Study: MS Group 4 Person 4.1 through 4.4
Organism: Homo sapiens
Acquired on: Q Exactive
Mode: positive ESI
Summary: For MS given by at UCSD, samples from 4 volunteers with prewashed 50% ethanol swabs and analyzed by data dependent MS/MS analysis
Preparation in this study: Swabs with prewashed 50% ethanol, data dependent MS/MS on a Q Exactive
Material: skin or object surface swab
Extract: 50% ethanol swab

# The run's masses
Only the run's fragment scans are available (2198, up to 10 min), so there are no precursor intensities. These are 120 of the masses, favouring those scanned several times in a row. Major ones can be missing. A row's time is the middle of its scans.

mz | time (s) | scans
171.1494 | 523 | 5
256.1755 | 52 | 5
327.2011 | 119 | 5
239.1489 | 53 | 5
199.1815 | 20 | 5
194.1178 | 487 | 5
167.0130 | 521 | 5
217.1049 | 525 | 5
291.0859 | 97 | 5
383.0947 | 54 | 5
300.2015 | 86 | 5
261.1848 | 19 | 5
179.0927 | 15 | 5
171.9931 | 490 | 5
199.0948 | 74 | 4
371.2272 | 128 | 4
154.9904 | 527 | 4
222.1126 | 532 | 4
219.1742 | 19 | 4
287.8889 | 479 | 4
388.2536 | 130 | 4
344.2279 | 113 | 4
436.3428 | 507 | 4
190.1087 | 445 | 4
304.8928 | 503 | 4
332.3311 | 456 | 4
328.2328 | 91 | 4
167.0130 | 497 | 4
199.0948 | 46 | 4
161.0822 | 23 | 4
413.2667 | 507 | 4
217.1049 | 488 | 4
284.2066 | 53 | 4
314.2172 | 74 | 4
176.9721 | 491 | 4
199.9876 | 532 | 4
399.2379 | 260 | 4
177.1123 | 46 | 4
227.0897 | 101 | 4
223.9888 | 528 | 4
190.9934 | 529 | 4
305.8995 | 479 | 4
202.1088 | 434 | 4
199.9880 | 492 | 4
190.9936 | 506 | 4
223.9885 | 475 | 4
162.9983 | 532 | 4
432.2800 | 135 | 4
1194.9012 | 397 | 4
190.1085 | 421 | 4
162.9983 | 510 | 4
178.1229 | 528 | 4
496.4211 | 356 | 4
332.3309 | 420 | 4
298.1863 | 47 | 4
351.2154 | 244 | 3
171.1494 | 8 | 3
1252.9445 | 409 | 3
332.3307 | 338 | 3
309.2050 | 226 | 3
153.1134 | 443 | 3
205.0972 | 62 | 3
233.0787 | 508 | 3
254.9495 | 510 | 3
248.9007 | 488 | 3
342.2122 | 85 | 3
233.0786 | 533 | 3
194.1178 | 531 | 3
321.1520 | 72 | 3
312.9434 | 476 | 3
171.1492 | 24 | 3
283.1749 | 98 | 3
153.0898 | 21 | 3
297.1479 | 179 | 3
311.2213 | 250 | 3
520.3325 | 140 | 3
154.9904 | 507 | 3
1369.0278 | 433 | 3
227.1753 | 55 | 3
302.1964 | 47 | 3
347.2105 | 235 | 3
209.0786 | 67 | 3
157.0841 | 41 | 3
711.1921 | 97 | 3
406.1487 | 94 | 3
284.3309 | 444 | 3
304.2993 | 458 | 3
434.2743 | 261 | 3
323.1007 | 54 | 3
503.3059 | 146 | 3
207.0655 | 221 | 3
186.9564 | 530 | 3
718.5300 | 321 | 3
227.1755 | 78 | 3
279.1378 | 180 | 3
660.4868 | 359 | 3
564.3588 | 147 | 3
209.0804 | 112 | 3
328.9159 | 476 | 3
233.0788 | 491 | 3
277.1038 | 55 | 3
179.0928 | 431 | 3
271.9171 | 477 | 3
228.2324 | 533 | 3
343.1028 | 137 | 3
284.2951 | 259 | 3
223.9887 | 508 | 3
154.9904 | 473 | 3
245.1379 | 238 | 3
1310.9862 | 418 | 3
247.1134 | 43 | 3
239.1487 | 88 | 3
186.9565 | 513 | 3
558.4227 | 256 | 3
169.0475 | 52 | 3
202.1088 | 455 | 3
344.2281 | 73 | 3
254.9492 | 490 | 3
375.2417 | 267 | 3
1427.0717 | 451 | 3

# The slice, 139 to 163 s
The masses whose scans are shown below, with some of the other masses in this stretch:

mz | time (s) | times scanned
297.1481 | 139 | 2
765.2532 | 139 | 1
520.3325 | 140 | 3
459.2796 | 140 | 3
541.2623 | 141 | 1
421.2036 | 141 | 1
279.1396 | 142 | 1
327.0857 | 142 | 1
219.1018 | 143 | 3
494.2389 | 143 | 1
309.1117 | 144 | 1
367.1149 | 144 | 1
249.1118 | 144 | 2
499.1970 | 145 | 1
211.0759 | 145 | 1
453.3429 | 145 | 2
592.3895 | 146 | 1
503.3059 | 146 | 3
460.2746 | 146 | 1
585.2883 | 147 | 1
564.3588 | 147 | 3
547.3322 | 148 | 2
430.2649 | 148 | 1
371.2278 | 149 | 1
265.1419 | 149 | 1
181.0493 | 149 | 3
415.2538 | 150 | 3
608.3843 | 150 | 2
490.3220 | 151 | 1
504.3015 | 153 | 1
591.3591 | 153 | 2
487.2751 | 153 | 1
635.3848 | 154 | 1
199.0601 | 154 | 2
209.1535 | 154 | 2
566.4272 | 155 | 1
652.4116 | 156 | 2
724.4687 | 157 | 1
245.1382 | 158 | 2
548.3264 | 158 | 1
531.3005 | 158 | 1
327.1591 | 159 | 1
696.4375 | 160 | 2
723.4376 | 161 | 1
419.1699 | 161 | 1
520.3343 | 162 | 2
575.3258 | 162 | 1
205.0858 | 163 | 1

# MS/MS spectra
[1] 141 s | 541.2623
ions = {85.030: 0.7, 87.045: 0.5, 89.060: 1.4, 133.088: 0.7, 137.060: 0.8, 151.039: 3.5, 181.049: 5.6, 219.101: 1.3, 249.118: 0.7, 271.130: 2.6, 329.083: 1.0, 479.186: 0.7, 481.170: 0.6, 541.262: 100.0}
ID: [M+K]+ of C22H46O12, probably undecaethylene glycol, OCCOCCOCCOCCOCCOCCOCCOCCOCCOCCOCCO. Another ion of the same compound would help confirm this.
Annotated peaks: 89.060 C4H9O2+ | 137.060 C8H9O2+ | 151.039 C8H7O3+ | 181.049 C9H9O4+ | 219.101 C13H15O3+ | 271.130 C12H24KO4+ | 479.186 C19H36KO11+ | 541.262 precursor

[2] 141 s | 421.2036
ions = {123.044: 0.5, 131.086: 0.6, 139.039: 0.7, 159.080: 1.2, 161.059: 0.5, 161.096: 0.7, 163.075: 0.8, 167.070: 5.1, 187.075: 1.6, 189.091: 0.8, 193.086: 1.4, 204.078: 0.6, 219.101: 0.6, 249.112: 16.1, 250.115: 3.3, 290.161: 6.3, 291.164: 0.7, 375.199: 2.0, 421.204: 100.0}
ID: Best ion formula, uncertain: C17H34NaO10+. Another ion of the same compound would help confirm this.
Annotated peaks: 139.039 C7H7O3+ | 159.080 C11H11O+ | 161.096 C11H13O+ | 163.075 C10H11O2+ | 167.070 C9H11O3+ | 187.075 C12H11O2+ | 189.091 C12H13O2+ | 193.086 C11H13O3+ | 249.112 C14H17O4+ | 375.199 C16H32NaO8+ loss of CH2O2 | 421.204 precursor

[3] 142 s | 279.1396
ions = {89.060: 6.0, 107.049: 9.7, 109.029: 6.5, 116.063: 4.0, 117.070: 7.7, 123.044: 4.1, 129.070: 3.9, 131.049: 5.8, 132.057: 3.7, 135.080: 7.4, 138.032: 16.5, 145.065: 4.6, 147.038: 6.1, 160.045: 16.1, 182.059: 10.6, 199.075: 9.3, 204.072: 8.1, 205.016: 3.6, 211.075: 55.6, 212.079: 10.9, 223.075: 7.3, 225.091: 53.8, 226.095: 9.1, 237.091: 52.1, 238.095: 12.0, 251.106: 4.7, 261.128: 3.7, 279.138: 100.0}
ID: Ion C19H19O2+, likely [M+H]+ of C19H18O2; structure open.
Annotated peaks: 107.049 C7H7O+ loss of C12H12O | 109.029 C6H5O2+ loss of C13H14 | 117.070 C9H9+ loss of C10H10O2 | 123.044 C7H7O2+ loss of C12H12 | 129.070 C10H9+ loss of C9H10O2 | 131.049 C9H7O+ loss of C10H12O | 135.080 C9H11O+ loss of C10H8O | 145.065 C10H9O+ loss of C9H10O | 199.075 C13H11O2+ loss of C6H8 | 211.075 C14H11O2+ loss of C5H8 | 223.075 C15H11O2+ loss of C4H8 | 225.091 C15H13O2+ loss of C4H6 | 237.091 C16H13O2+ loss of C3H6 | 251.106 C17H15O2+ loss of C2H4 | 261.128 C19H17O+ loss of H2O | 279.138 precursor

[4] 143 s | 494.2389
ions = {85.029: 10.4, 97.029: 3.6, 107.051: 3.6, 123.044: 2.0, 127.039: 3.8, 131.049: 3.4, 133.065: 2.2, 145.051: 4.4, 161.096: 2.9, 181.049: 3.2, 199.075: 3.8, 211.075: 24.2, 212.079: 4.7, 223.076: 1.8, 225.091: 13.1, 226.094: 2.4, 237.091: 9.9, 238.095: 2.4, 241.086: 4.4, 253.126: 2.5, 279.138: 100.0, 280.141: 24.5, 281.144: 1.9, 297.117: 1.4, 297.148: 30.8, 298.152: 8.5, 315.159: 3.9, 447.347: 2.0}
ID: Ion C25H36NO9+, likely [M+NH4]+ of C25H32O9; structure open.

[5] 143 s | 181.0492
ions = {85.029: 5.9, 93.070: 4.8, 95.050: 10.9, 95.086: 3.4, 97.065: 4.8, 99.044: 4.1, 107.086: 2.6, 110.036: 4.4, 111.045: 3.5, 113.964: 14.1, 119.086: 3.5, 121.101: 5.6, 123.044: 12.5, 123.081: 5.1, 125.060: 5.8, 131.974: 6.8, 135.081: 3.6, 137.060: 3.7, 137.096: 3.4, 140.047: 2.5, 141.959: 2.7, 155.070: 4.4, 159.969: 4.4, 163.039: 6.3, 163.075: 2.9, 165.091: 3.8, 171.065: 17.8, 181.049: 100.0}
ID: Composition C9H9O4+; not identified further. Possibly formed in the source.

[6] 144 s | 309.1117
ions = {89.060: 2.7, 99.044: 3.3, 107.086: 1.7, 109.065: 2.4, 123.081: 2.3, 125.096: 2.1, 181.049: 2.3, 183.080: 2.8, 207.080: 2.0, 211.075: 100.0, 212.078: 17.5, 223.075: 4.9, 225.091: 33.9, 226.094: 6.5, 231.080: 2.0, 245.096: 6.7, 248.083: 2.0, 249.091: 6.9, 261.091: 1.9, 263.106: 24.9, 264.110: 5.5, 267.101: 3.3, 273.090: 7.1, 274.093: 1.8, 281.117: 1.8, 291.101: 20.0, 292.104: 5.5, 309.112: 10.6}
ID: Best ion formula, uncertain: C19H17O4+.
Annotated peaks: 211.075 C14H11O2+ loss of C5H6O2 | 223.075 C15H11O2+ loss of C4H6O2 | 225.091 C15H13O2+ loss of C4H4O2 | 245.096 C18H13O+ loss of CH2O2 + H2O | 249.091 C17H13O2+ loss of C2H4O2 | 263.106 C18H15O2+ loss of CH2O2 | 273.090 C19H13O2+ loss of 2 H2O | 291.101 C19H15O3+ loss of H2O | 309.112 precursor
Structure candidates for C19H16O4 [M+H]+, most likely first: O=C1C=Cc2ccc(O)c(c2)-c2cc(ccc2O)CCC(=O)C1 (in silico): 7% | O=C1C=CC(=O)Cc2ccc(O)c(c2)-c2cc(ccc2O)CC1 (in silico): 4% | something else: 89%

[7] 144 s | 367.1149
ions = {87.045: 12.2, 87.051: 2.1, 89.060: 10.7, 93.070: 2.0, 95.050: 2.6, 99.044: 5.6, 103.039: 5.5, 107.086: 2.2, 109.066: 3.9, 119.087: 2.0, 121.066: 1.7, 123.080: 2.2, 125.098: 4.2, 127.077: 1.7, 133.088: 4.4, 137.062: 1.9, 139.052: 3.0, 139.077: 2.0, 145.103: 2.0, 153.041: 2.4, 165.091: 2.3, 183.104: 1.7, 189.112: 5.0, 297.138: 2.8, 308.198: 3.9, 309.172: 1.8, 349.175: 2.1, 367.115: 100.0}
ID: Composition C19H20NaO6+; not identified further. Another ion of the same compound would help confirm this.

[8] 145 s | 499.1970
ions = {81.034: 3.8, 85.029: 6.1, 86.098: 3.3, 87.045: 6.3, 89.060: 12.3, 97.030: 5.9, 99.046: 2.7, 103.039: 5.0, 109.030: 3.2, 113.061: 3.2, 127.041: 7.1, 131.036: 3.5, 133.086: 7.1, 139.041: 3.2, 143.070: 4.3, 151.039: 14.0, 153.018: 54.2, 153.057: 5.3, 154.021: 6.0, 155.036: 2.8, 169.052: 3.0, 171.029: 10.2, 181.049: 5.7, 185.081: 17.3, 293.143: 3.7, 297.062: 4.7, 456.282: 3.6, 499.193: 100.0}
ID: Elutes with scan 4, and together they fit one molecule, C25H32O9, as [M+NH4]+ there and [M+Na]+ here. The ion is then C25H32NaO9+.
Annotated peaks: 81.034 C5H5O+ | 85.029 C4H5O2+ | 87.045 C4H7O2+ | 89.060 C4H9O2+ | 103.039 C4H7O3+ | 143.070 C7H11O3+ | 151.039 C8H7O3+ | 153.018 C7H5O4+ | 171.029 C7H7O5+ | 181.049 C9H9O4+ | 185.081 C9H13O4+ | 297.062 C13H13O8+ | 499.193 precursor

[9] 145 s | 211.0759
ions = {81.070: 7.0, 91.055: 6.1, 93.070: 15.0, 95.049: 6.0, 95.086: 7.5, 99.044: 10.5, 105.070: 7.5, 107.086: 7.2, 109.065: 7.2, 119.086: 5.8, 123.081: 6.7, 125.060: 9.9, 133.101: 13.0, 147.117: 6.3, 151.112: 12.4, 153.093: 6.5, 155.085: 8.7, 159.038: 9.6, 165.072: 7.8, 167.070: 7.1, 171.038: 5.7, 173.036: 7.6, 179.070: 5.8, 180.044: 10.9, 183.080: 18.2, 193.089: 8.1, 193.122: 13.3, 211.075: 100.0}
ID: Best ion formula, uncertain: C14H11O2+. This spectrum alone may not be enough to confirm it.

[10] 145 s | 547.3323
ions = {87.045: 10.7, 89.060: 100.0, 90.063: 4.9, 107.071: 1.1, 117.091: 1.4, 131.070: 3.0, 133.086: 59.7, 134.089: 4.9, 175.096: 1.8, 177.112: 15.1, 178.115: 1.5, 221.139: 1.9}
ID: [M+H]+ of C24H50O13, probably dodecaethylene glycol, OCCOCCOCCOCCOCCOCCOCCOCCOCCOCCOCCOCCO.
Annotated peaks: 87.045 C4H7O2+ | 89.060 C4H9O2+
Structure candidates for C24H50O13 [M+H]+, most likely first: dodecaethylene glycol, OCCOCCOCCOCCOCCOCCOCCOCCOCCOCCOCCOCCO: 84% | something else: 16%

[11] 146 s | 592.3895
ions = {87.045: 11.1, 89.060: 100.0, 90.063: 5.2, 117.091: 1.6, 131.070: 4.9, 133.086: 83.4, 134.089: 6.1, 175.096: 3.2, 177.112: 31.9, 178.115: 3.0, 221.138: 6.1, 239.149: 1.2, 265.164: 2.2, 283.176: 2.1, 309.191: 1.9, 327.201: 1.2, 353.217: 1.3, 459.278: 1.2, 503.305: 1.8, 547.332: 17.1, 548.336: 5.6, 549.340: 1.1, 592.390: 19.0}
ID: Ion C26H58NO13+, likely [M+NH4]+ of C26H54O13; structure open.
Annotated peaks: 87.045 C4H7O2+ | 89.060 C4H9O2+ | 131.070 C6H11O3+ | 221.138 C10H21O5+ | 547.332 C24H51O13+ loss of C2H7N | 592.390 precursor
Structure candidates for C26H54O13 [M+NH4]+, most likely first: CCOCCOCCOCCOCCOCCOCCOCCOCCOCCOCCOCCOCCO: 43% | OCCOCCOCCOCCOCCOCCCCOCCOCCOCCOCCOCCOCCO: 5% | something else: 52%

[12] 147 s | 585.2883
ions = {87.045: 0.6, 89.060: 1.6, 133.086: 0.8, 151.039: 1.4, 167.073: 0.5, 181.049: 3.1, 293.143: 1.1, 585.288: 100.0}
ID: Appears at about the same time as scan 10, and the two masses fit one molecule, C24H50O13, as [M+H]+ there and [M+K]+ here. Tentatively dodecaethylene glycol, OCCOCCOCCOCCOCCOCCOCCOCCOCCOCCOCCOCCO or a related isomer (C24H50O13, [M+K]+). Class: Organooxygen compounds. This scan alone may not settle the call.
Annotated peaks: 87.045 C4H7O2+ | 89.060 C4H9O2+ | 151.039 C8H7O3+ | 181.049 C9H9O4+ | 585.288 precursor
Structure candidates for C24H50O13 [M+K]+, most likely first: dodecaethylene glycol, OCCOCCOCCOCCOCCOCCOCCOCCOCCOCCOCCOCCO: 34% | something else: 66%

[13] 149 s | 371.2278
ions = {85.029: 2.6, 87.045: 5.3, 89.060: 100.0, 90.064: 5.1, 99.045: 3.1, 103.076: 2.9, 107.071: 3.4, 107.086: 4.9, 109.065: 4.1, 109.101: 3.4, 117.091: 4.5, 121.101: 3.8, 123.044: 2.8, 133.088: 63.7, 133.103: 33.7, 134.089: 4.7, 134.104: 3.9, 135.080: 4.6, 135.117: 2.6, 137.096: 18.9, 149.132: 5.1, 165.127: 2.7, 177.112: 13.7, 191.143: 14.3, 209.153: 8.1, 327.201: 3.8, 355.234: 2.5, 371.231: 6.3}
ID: [M+H]+ of C16H34O9; best candidate, uncertain: Octaethylene glycol, OCCOCCOCCOCCOCCOCCOCCOCCO.
Annotated peaks: 87.045 C4H7O2+ | 89.060 C4H9O2+ | 107.086 C8H11+ | 109.065 C7H9O+ | 117.091 C6H13O2+ | 135.080 C9H11O+ | 137.096 C9H13O+ | 149.132 C11H17+ | 191.143 C13H19O+ | 209.153 C13H21O2+ | 371.231 precursor
Structure candidates for C16H34O9 [M+H]+, most likely first: Octaethylene glycol, OCCOCCOCCOCCOCCOCCOCCOCCO: 55% | something else: 45%

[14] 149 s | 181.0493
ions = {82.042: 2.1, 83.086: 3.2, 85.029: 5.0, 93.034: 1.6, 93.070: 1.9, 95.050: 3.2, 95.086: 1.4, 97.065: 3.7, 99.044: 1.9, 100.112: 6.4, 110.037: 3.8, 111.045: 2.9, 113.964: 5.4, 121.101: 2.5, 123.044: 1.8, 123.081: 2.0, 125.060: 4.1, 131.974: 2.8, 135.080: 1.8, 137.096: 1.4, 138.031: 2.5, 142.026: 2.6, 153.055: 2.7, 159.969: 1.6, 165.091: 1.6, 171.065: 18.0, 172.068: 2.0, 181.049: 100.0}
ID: [M+H-H2O]+ of C9H10O5; best candidate, uncertain: Syringic acid, COc1cc(C(=O)O)cc(OC)c1O.

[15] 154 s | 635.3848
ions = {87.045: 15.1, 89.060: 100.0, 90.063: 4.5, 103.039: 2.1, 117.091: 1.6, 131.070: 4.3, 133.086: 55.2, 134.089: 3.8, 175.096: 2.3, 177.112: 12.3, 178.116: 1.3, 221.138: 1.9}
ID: [M+H]+ of C28H58O15, probably HO-PEG14-OH, OCCOCCOCCOCCOCCOCCOCCOCCOCCOCCOCCOCCOCCOCCO.
Annotated peaks: 87.045 C4H7O2+ | 89.060 C4H9O2+ | 131.070 C6H11O3+
Structure candidates for C28H58O15 [M+H]+, most likely first: HO-PEG14-OH, OCCOCCOCCOCCOCCOCCOCCOCCOCCOCCOCCOCCOCCOCCO: 83% | something else: 17%

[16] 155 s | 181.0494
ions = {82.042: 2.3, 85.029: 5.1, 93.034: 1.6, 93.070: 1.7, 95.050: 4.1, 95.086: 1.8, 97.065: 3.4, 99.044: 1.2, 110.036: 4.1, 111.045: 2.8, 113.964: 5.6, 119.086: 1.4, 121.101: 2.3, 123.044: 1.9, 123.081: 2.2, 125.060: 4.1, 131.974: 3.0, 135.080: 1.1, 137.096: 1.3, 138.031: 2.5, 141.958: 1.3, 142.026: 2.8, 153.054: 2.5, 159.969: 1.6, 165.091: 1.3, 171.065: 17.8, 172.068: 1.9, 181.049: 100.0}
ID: [M+H-H2O]+ of C9H10O5; best candidate, uncertain: Syringic acid, COc1cc(C(=O)O)cc(OC)c1O.
Annotated peaks: 85.029 C4H5O2+ loss of C5H4O2 | 93.034 C6H5O+ loss of C3H4O3 | 93.070 C7H9+ loss of C2O4 | 95.050 C6H7O+ loss of C3H2O3 | 97.065 C6H9O+ loss of C3O3 | 99.044 C5H7O2+ loss of C4H2O2 | 110.036 C6H6O2+• | 111.045 C6H7O2+ loss of C3H2O2 | 123.044 C7H7O2+ loss of C2H2O2 | 125.060 C7H9O2+ loss of C2O2 | 138.031 C7H6O3+• | 142.026 C6H6O4+• | 153.054 C8H9O3+ loss of CO | 181.049 precursor
Structure candidates for C9H10O5 [M+H-H2O]+, most likely first: Syringic acid, COc1cc(C(=O)O)cc(OC)c1O: 57% | 3-Hydroxy-4,5-dimethoxybenzoic acid, COc1cc(C(=O)O)cc(O)c1OC: 4% | something else: 39%

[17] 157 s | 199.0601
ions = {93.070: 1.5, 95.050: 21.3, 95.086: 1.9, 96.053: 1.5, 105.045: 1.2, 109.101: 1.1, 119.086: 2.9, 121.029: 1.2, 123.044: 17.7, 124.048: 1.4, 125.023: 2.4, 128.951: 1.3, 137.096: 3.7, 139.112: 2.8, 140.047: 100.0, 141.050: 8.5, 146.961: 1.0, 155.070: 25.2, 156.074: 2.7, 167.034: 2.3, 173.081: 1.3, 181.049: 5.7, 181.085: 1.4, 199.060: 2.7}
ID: [M+H]+ of Syringic acid (C9H10O5); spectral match. COc1cc(C(=O)O)cc(OC)c1O.
Annotated peaks: 95.050 C6H7O+ loss of C3H4O4 | 121.029 C7H5O2+ loss of C2H6O3 | 123.044 C7H7O2+ loss of C2H4O3 | 125.023 C6H5O3+ loss of C3H6O2 | 140.047 C7H8O3+• | 155.070 C8H11O3+ loss of CO2 | 167.034 C8H7O4+ loss of CH4O | 181.049 C9H9O4+ loss of H2O | 199.060 precursor

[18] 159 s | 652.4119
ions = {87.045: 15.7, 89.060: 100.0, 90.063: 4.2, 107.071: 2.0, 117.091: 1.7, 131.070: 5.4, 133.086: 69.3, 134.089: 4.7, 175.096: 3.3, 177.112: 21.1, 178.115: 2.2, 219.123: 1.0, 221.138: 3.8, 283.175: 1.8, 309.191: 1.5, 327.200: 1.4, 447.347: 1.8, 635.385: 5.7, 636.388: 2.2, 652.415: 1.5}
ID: Elutes with scan 15, and the two masses fit one molecule, C28H58O15, as [M+H]+ there and [M+NH4]+ here. Level 3: C28H58O15 | [M+NH4]+ | HO-PEG14-OH or isomer | OCCOCCOCCOCCOCCOCCOCCOCCOCCOCCOCCOCCOCCOCCO.
Annotated peaks: 87.045 C4H7O2+ | 89.060 C4H9O2+ | 117.091 C6H13O2+ | 131.070 C6H11O3+ | 175.096 C8H15O4+ | 221.138 C10H21O5+ | 635.385 C28H59O15+ loss of NH3 | 652.415 precursor

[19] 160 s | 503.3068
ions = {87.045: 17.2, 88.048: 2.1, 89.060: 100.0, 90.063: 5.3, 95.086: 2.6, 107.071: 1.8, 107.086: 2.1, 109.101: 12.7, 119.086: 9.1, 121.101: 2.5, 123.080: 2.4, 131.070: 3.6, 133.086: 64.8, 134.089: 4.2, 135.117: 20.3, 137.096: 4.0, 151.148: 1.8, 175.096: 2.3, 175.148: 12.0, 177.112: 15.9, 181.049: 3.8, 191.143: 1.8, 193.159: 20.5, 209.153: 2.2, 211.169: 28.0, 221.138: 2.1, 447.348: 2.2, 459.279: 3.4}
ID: This mass peaks at the same time as that of scan 1, and the two masses fit one molecule, C22H46O12, as [M+K]+ there and [M+H]+ here. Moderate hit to undecaethylene glycol, C(CO)OCCOCCOCCOCCOCCOCCOCCOCCOCCOCCO; C22H46O12 as [M+H]+. The formula is firmer than the structure.
Annotated peaks: 87.045 C4H7O2+ | 89.060 C4H9O2+ | 107.071 C4H11O3+ | 131.070 C6H11O3+ | 175.096 C8H15O4+ | 221.138 C10H21O5+

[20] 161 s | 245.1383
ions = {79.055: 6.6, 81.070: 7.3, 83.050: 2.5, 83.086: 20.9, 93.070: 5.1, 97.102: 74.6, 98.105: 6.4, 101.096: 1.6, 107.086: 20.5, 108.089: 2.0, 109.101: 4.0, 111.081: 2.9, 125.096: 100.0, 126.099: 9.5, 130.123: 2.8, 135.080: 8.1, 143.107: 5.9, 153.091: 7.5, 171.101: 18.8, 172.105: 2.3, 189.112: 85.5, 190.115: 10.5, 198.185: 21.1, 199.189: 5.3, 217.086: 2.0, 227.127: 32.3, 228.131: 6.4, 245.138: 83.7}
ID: Composition C12H21O5+; not identified further.
Annotated peaks: 79.055 C6H7+ loss of C6H14O5 | 81.070 C6H9+ loss of C6H12O5 | 83.086 C6H11+ loss of C6H10O5 | 93.070 C7H9+ loss of C5H12O5 | 97.102 C7H13+ loss of C5H8O5 | 107.086 C8H11+ loss of C4H10O5 | 125.096 C8H13O+ loss of C4H8O4 | 135.080 C9H11O+ | 143.107 C8H15O2+ loss of C4H6O3 | 153.091 C9H13O2+ loss of C3H8O3 | 171.101 C9H15O3+ loss of C3H6O2 | 189.112 C9H17O4+ loss of C3H4O | 227.127 C12H19O4+ loss of H2O | 245.138 precursor

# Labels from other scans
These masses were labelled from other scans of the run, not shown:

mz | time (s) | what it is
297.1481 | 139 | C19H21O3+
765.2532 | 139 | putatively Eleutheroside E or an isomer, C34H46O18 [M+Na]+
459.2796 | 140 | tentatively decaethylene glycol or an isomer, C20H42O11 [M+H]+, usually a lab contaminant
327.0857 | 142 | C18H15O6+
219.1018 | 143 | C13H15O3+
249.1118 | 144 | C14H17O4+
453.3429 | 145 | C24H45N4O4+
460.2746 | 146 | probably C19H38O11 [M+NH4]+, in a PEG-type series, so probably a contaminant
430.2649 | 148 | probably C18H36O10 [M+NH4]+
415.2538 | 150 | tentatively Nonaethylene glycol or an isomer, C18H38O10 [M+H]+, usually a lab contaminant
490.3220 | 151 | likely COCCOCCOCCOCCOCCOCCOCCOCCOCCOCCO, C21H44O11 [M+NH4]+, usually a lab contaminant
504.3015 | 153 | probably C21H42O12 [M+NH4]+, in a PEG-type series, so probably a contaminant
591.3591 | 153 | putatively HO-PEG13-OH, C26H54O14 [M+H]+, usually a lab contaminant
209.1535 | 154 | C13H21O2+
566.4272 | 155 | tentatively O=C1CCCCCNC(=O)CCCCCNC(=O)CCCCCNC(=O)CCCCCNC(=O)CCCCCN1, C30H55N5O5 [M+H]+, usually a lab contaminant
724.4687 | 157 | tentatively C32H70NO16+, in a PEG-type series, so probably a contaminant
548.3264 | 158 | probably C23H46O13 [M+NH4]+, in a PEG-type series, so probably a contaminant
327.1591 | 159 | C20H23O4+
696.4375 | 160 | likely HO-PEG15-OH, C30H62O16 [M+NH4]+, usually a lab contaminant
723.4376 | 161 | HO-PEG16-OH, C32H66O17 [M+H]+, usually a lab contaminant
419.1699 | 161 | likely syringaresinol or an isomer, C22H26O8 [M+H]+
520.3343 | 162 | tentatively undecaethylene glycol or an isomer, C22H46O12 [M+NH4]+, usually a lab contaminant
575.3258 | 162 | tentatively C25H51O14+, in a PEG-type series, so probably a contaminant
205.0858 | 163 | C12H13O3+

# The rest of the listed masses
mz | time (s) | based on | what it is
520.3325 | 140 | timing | probably [M+NH4]+ of the molecule that gives 541.2623 (likely undecaethylene glycol), usually a lab contaminant
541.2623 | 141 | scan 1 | likely undecaethylene glycol, C22H46O12 [M+K]+, usually a lab contaminant
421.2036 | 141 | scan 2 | tentatively C17H34NaO10+
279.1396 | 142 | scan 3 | probably C19H18O2 [M+H]+
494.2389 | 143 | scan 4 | probably C25H32O9 [M+NH4]+
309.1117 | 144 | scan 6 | tentatively C19H17O4+
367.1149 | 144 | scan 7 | probably C19H20NaO6+
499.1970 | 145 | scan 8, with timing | probably [M+Na]+ of the molecule that gives 494.2389 (C25H32O9)
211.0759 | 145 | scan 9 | tentatively C14H11O2+
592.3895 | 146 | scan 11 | probably C26H54O13 [M+NH4]+, in a PEG-type series, so probably a contaminant
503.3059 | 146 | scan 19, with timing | probably [M+H]+ of the molecule that gives 541.2623 (likely undecaethylene glycol), usually a lab contaminant
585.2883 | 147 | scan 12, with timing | probably [M+K]+ of the molecule that gives 547.3322 (likely dodecaethylene glycol), usually a lab contaminant
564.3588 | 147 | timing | probably [M+NH4]+ of the molecule that gives 547.3322 (likely dodecaethylene glycol), usually a lab contaminant
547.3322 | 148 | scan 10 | likely dodecaethylene glycol, C24H50O13 [M+H]+, usually a lab contaminant
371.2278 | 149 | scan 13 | tentatively Octaethylene glycol, C16H34O9 [M+H]+, usually a lab contaminant
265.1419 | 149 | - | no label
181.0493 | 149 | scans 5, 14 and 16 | tentatively Syringic acid, C9H10O5 [M+H-H2O]+
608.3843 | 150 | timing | probably [M+NH4]+ of the molecule that gives 591.3591 (putatively HO-PEG13-OH), usually a lab contaminant
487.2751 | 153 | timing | probably [M+H]+ of the molecule that gives 504.3015 (C21H42O12), in a PEG-type series, so probably a contaminant
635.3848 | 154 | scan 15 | likely HO-PEG14-OH, C28H58O15 [M+H]+, usually a lab contaminant
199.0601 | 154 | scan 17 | putatively Syringic acid, C9H10O5 [M+H]+
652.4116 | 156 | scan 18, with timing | probably [M+NH4]+ of the molecule that gives 635.3848 (likely HO-PEG14-OH), usually a lab contaminant
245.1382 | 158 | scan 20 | C12H21O5+
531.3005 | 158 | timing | probably [M+H]+ of the molecule that gives 548.3264 (C23H46O13), in a PEG-type series, so probably a contaminant

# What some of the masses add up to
- At 141 s, 3 masses probably come from one molecule, likely undecaethylene glycol (C22H46O12), usually a lab contaminant: 541.2623 [M+K]+, 503.3059 [M+H]+ and 520.3325 [M+NH4]+.
- At 143 s, 2 masses probably come from one molecule, C25H32O9: 494.2389 [M+NH4]+ and 499.1970 [M+Na]+.
- At 148 s, 3 masses probably come from one molecule, likely dodecaethylene glycol (C24H50O13), usually a lab contaminant: 547.3322 [M+H]+, 564.3588 [M+NH4]+ and 585.2883 [M+K]+.
- At 153 s, 2 masses probably come from one molecule, C21H42O12, in a PEG-type series, so probably a contaminant: 504.3015 [M+NH4]+ and 487.2751 [M+H]+.
- At 153 s, 2 masses probably come from one molecule, putatively HO-PEG13-OH (C26H54O14), usually a lab contaminant: 591.3591 [M+H]+ and 608.3843 [M+NH4]+.
- At 154 s, 2 masses probably come from one molecule, likely HO-PEG14-OH (C28H58O15), usually a lab contaminant: 635.3848 [M+H]+ and 652.4116 [M+NH4]+.
- At 158 s, 2 masses probably come from one molecule, C23H46O13, in a PEG-type series, so probably a contaminant: 548.3264 [M+NH4]+ and 531.3005 [M+H]+.